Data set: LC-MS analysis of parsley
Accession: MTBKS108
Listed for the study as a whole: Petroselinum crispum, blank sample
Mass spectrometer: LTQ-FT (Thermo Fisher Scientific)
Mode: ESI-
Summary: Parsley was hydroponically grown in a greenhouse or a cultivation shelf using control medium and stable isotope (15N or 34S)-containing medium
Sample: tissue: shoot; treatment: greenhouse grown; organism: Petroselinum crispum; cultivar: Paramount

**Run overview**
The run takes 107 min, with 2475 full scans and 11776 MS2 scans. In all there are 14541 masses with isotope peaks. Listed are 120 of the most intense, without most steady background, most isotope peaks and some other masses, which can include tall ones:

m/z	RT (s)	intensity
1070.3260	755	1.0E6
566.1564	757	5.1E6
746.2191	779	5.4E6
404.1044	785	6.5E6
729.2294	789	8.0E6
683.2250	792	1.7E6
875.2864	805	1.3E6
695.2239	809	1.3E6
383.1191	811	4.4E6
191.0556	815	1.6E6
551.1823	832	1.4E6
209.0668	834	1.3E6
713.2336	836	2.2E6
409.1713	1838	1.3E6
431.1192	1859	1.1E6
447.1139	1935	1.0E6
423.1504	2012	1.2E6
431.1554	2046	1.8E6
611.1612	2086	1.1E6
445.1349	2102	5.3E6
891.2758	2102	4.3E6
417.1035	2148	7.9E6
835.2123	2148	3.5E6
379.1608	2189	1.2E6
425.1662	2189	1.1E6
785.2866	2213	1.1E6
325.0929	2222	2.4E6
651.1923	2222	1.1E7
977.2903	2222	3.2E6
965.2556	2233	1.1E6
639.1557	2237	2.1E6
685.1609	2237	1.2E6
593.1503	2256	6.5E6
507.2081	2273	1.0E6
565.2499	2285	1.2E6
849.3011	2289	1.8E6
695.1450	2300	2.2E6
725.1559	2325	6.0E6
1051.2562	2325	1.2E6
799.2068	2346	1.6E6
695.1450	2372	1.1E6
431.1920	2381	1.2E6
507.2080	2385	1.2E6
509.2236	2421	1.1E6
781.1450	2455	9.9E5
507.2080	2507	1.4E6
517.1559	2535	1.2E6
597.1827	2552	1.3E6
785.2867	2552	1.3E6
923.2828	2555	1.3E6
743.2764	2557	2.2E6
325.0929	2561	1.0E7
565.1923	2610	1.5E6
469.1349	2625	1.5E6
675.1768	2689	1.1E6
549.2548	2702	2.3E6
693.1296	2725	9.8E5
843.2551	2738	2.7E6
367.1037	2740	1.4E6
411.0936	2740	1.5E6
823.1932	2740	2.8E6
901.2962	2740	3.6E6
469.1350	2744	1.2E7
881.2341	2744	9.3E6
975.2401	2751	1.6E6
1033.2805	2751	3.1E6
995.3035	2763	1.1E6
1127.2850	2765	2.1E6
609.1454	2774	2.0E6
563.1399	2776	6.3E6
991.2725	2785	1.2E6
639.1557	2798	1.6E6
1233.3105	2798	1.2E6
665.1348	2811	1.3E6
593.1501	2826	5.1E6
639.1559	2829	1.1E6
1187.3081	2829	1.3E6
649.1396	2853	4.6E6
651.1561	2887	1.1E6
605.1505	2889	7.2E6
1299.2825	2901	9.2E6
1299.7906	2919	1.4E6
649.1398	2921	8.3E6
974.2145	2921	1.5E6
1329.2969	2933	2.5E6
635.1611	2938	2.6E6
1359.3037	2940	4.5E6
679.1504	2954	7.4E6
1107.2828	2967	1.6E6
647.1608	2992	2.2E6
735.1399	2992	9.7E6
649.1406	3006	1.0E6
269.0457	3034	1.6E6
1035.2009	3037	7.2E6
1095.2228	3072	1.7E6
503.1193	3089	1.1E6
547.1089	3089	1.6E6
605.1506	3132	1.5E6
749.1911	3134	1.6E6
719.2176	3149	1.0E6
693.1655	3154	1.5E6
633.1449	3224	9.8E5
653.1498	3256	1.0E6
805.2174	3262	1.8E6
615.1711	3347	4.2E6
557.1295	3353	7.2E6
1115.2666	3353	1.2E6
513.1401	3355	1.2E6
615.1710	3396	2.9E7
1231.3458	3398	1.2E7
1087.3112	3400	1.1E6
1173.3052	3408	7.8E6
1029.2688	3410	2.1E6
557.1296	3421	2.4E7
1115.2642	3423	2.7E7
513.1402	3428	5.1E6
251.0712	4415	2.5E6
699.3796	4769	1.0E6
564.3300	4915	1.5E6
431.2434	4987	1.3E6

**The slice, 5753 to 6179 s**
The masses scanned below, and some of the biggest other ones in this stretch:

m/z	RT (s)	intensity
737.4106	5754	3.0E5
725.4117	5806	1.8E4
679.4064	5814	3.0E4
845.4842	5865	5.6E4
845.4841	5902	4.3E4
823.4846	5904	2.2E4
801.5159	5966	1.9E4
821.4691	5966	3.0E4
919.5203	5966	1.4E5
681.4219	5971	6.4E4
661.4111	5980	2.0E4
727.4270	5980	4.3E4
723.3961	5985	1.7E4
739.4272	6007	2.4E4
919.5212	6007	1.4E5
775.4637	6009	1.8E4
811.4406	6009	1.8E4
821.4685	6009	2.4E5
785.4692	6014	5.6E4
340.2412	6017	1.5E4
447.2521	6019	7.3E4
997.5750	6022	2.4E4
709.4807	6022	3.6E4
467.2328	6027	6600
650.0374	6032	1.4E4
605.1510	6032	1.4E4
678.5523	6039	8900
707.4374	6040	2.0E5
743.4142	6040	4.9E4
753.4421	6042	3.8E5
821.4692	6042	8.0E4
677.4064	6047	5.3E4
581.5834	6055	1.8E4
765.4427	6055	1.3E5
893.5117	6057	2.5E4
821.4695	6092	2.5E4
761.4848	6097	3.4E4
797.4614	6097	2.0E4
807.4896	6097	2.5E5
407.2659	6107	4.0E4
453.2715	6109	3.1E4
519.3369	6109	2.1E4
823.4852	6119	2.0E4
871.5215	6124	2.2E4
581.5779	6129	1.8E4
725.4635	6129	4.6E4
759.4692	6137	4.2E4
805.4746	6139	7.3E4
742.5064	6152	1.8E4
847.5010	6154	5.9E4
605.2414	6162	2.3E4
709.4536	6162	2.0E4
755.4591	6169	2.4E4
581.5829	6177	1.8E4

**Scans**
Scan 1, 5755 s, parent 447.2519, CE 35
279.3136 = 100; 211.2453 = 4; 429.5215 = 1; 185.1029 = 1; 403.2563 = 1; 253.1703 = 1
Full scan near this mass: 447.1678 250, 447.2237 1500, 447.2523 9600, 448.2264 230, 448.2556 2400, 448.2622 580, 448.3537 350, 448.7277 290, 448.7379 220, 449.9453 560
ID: Best ion formula, uncertain: C22H40O7P-. This scan alone may not settle the call. Some main peaks are unassigned, so the spectrum may be mixed.

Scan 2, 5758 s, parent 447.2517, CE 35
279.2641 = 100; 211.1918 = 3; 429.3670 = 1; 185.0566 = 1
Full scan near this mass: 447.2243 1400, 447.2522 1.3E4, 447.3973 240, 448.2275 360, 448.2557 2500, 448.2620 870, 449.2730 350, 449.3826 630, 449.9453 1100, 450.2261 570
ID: Best ion formula, uncertain: C22H40O7P-. This scan alone may not settle the call. Some main peaks are unassigned, so the spectrum may be mixed.

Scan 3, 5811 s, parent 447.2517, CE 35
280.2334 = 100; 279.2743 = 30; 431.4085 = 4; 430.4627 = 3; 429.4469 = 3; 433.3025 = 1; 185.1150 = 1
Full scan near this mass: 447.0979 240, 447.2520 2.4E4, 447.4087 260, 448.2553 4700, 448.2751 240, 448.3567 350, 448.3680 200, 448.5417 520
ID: Formula candidates: C22H40O7P- 0.23. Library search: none.

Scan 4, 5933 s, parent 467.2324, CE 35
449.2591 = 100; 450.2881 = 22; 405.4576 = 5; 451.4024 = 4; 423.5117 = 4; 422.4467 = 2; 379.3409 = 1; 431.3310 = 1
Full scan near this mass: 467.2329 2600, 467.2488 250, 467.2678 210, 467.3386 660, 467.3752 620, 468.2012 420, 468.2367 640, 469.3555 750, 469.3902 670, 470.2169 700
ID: Best ion formula, uncertain: C21H39O9S-. Some main peaks are unassigned, so the spectrum may be mixed.

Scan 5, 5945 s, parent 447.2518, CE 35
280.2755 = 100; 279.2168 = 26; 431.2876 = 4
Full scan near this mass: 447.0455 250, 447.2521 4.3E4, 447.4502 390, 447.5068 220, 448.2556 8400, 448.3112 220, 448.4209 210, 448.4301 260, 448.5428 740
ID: Composition C22H40O7P-; not identified further. This scan alone may not settle the call.

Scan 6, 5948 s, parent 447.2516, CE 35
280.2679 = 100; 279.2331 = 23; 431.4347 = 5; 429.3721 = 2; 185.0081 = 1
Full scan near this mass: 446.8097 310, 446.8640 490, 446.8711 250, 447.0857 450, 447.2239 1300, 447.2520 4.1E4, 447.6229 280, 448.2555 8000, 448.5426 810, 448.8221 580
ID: Composition C22H40O7P-; not identified further. This scan alone may not settle the call. Some main peaks are unassigned, so the spectrum may be mixed.

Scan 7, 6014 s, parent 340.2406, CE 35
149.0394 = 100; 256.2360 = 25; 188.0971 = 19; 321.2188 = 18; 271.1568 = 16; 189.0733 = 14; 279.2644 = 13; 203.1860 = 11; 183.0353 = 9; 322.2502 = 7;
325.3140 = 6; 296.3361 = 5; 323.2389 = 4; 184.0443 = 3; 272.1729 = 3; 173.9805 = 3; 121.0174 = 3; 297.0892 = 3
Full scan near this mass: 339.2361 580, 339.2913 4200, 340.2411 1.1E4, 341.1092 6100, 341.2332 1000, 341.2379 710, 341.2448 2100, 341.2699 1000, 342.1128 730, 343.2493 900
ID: Formula candidates: C19H35NO2P- 0.10. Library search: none.

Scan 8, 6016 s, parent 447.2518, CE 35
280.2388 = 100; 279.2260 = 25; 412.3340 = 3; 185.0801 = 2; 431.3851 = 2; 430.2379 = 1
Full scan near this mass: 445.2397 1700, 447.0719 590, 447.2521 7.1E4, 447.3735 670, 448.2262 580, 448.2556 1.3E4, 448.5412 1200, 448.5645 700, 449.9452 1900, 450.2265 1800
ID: Best ion formula, uncertain: C22H40O7P-. This scan alone may not settle the call.

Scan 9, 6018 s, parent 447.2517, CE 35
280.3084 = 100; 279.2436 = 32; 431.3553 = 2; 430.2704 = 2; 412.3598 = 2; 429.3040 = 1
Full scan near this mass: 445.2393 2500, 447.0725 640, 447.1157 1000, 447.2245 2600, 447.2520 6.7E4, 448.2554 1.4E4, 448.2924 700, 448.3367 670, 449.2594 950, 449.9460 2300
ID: Best ion formula, uncertain: C22H40O7P-. This scan alone may not settle the call. Some main peaks are unassigned, so the spectrum may be mixed.

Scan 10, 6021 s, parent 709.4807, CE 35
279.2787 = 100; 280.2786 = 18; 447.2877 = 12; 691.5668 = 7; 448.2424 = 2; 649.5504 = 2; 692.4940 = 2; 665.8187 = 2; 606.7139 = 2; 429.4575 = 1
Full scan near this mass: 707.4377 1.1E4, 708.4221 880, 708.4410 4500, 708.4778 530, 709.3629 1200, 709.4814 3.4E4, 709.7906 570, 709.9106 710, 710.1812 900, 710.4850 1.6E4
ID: Best ion formula, uncertain: C40H70O8P-. This scan alone may not settle the call. Some main peaks are unassigned, so the spectrum may be mixed.

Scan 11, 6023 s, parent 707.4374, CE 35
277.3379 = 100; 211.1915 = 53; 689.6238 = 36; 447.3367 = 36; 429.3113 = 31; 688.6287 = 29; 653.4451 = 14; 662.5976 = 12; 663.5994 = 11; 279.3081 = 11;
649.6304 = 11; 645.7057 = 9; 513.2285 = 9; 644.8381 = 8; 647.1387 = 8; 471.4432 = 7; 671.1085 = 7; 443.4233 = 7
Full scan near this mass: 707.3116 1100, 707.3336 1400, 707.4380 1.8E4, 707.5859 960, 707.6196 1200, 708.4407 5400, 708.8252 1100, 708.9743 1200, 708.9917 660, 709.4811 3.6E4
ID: Best ion formula, uncertain: C39H63O11-. This ion alone may not settle the call. Some main peaks are unassigned, so the spectrum may be mixed.

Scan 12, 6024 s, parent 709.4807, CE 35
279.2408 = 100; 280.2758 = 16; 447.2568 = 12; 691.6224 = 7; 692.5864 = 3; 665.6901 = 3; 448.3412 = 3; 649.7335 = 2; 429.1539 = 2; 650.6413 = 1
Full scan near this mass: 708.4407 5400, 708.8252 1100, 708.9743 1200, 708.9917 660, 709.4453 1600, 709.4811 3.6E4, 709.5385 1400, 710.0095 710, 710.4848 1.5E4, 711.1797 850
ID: Best ion formula, uncertain: C40H70O8P-. This scan alone may not settle the call. Some main peaks are unassigned, so the spectrum may be mixed.

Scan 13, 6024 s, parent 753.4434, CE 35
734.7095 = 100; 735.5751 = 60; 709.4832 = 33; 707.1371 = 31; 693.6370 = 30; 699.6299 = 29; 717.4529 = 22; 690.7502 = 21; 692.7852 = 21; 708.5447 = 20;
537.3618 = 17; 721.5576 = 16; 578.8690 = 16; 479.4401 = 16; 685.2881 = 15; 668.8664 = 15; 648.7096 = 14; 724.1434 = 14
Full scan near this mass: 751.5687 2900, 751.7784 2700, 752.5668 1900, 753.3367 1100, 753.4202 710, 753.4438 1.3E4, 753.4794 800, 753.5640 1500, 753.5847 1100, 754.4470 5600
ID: Appears at about the same time as scan 11, and the two masses fit one molecule, C39H64O11, as [M-H]- there and [M+HCOO]- here. So this ion is probably C40H65O13-.

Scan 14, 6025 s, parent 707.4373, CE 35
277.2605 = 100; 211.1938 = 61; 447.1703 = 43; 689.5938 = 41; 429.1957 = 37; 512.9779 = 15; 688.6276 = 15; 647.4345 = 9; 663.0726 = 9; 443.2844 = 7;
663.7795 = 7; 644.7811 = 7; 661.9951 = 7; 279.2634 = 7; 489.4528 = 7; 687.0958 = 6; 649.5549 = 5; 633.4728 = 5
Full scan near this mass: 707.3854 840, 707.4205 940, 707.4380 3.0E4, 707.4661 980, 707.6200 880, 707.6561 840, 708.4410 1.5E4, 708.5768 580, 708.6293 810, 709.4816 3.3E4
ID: Best ion formula, uncertain: C39H63O11-. This ion alone may not settle the call. Some main peaks are unassigned, so the spectrum may be mixed.

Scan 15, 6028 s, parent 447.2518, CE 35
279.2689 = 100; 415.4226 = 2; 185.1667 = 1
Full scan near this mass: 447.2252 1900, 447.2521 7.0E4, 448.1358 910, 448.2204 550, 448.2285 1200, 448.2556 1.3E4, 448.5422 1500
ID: Best ion formula, uncertain: C22H40O7P-. This scan alone may not settle the call.
Annotated peaks:
279.2689 = C19H35O- (C3H5O6P lost)
Chance of each structure for C22H41O7P [M-H]-:
CCCCCC=CCC=CCCCCCCCC(=O)OCC(O)COP(=O)(O)OC, p=0.22
not listed, p=0.78

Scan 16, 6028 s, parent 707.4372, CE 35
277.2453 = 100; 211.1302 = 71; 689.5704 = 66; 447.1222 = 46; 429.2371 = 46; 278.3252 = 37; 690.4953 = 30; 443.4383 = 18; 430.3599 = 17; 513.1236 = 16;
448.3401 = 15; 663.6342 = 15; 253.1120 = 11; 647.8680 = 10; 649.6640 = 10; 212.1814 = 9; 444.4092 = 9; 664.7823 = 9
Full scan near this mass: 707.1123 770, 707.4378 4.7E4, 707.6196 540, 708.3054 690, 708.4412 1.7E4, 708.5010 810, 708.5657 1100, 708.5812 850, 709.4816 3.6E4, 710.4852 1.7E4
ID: Best ion formula, uncertain: C39H63O11-. This ion alone may not settle the call. Some main peaks are unassigned, so the spectrum may be mixed.

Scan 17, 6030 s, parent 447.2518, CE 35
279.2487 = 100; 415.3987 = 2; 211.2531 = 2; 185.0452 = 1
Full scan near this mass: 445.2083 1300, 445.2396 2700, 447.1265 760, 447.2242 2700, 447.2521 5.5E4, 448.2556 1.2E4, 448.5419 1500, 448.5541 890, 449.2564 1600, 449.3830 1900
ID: Best ion formula, uncertain: C22H40O7P-. This scan alone may not settle the call. Some main peaks are unassigned, so the spectrum may be mixed.

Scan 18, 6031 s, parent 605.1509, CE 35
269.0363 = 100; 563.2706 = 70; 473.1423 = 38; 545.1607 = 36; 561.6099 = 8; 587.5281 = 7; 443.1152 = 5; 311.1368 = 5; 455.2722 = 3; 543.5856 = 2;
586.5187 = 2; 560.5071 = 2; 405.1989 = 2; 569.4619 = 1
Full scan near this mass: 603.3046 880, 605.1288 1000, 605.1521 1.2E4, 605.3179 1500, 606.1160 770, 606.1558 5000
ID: Composition C28H29O15-; not identified further. This scan alone may not settle the call. Some main peaks are unassigned, so the spectrum may be mixed.

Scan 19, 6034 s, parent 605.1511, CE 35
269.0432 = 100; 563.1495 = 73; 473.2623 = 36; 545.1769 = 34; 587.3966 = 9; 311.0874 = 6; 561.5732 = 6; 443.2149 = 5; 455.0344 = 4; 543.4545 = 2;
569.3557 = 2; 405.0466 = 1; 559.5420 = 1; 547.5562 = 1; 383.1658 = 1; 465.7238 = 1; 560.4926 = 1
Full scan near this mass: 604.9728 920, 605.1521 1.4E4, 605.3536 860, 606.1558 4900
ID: Likely formula C28H30O15 ([M-H]-, ion C28H29O15-). Some main peaks are unassigned, so the spectrum may be mixed.

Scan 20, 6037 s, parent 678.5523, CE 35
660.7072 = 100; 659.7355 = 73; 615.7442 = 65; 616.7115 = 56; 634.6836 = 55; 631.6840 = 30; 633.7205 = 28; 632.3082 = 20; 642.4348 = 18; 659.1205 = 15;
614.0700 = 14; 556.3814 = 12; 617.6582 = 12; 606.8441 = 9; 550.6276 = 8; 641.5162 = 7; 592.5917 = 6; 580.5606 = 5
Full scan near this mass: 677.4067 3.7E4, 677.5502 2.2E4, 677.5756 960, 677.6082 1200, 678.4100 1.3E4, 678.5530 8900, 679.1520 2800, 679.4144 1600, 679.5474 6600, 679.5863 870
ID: Reads as inorganic or metal-containing ion. The spectrum may be mixed.

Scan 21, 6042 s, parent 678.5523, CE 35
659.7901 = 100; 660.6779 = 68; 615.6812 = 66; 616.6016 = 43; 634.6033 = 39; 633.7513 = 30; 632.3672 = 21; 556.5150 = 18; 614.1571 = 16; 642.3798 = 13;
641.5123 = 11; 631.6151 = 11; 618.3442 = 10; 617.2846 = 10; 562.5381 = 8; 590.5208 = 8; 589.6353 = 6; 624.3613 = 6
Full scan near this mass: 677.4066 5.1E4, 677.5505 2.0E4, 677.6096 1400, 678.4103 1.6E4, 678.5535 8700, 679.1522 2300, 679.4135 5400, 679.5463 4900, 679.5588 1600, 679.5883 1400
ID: Reads as inorganic or metal-containing ion. The spectrum may be mixed.

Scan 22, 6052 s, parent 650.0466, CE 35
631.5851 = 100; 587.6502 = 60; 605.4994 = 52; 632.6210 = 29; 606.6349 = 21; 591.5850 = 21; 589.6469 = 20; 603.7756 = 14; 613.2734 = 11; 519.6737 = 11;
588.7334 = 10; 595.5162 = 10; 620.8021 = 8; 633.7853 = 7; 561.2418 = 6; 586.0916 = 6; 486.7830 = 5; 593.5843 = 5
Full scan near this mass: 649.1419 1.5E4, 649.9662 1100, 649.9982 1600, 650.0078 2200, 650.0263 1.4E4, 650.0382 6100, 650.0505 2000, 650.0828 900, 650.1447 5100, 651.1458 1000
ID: Reads as inorganic or metal-containing ion. The spectrum may be mixed.

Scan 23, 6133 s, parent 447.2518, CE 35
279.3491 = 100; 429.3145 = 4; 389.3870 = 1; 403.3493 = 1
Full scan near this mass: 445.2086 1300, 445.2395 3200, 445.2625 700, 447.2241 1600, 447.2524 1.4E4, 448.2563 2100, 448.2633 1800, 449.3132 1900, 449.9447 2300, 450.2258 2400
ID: Best ion formula, uncertain: C22H40O7P-. This scan alone may not settle the call. Some main peaks are unassigned, so the spectrum may be mixed.

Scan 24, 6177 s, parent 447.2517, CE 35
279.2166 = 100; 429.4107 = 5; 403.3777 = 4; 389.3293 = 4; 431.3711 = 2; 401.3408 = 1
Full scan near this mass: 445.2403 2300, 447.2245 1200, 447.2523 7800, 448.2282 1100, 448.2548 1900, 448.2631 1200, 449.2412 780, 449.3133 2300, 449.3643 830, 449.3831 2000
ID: Formula candidates: C22H40O7P- 0.54. The first would be C22H41O7P as [M-H]-. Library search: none.

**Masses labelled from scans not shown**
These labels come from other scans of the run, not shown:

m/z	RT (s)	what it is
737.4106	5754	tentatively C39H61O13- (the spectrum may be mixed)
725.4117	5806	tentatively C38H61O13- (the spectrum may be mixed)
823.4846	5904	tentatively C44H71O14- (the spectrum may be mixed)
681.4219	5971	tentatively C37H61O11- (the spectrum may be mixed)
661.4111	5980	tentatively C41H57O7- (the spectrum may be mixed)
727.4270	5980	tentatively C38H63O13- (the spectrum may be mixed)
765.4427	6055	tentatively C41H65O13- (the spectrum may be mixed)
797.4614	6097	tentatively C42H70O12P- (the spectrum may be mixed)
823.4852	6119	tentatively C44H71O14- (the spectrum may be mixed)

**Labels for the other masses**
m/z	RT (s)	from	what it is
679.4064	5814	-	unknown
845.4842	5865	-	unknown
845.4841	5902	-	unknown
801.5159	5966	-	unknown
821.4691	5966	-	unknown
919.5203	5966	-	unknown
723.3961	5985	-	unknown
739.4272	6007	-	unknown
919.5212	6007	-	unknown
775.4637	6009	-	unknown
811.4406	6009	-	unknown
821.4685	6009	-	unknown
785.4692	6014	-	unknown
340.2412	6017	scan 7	unknown
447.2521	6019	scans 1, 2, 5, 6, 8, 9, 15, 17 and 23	tentatively C22H40O7P- (the spectrum may be mixed)
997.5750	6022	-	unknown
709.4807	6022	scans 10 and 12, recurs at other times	tentatively C40H70O8P- (the spectrum may be mixed) (perhaps background, or a peak's tail)
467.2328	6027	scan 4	tentatively C21H39O9S- (the spectrum may be mixed)
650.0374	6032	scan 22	probably an inorganic or metal-containing ion
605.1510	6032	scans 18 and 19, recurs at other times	probably C28H30O15 [M-H]- (the spectrum may be mixed) (perhaps background, or a peak's tail)
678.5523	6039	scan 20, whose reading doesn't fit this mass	unknown
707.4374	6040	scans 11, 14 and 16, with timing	probably [M-H]- of the molecule that gives 753.4421 (tentatively C39H64O11)
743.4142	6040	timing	probably [M+Cl]- of the molecule that gives 753.4421 (tentatively C39H64O11)
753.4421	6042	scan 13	tentatively C40H65O13- (the spectrum may be mixed), which with 707.4374 and 743.4142 fits [M+HCOO]- of C39H64O11
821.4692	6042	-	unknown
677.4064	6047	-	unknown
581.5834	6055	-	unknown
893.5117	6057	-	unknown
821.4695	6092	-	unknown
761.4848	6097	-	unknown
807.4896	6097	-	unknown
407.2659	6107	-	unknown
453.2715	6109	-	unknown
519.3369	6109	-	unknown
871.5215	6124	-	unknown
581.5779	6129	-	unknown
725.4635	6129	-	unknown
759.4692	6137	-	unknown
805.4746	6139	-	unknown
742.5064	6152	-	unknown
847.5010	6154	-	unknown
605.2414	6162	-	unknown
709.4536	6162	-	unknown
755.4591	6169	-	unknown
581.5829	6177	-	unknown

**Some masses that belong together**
- At 6042 s, 3 masses probably come from one molecule, C39H64O11: 753.4421 [M+HCOO]-, 707.4374 [M-H]- and 743.4142 [M+Cl]-.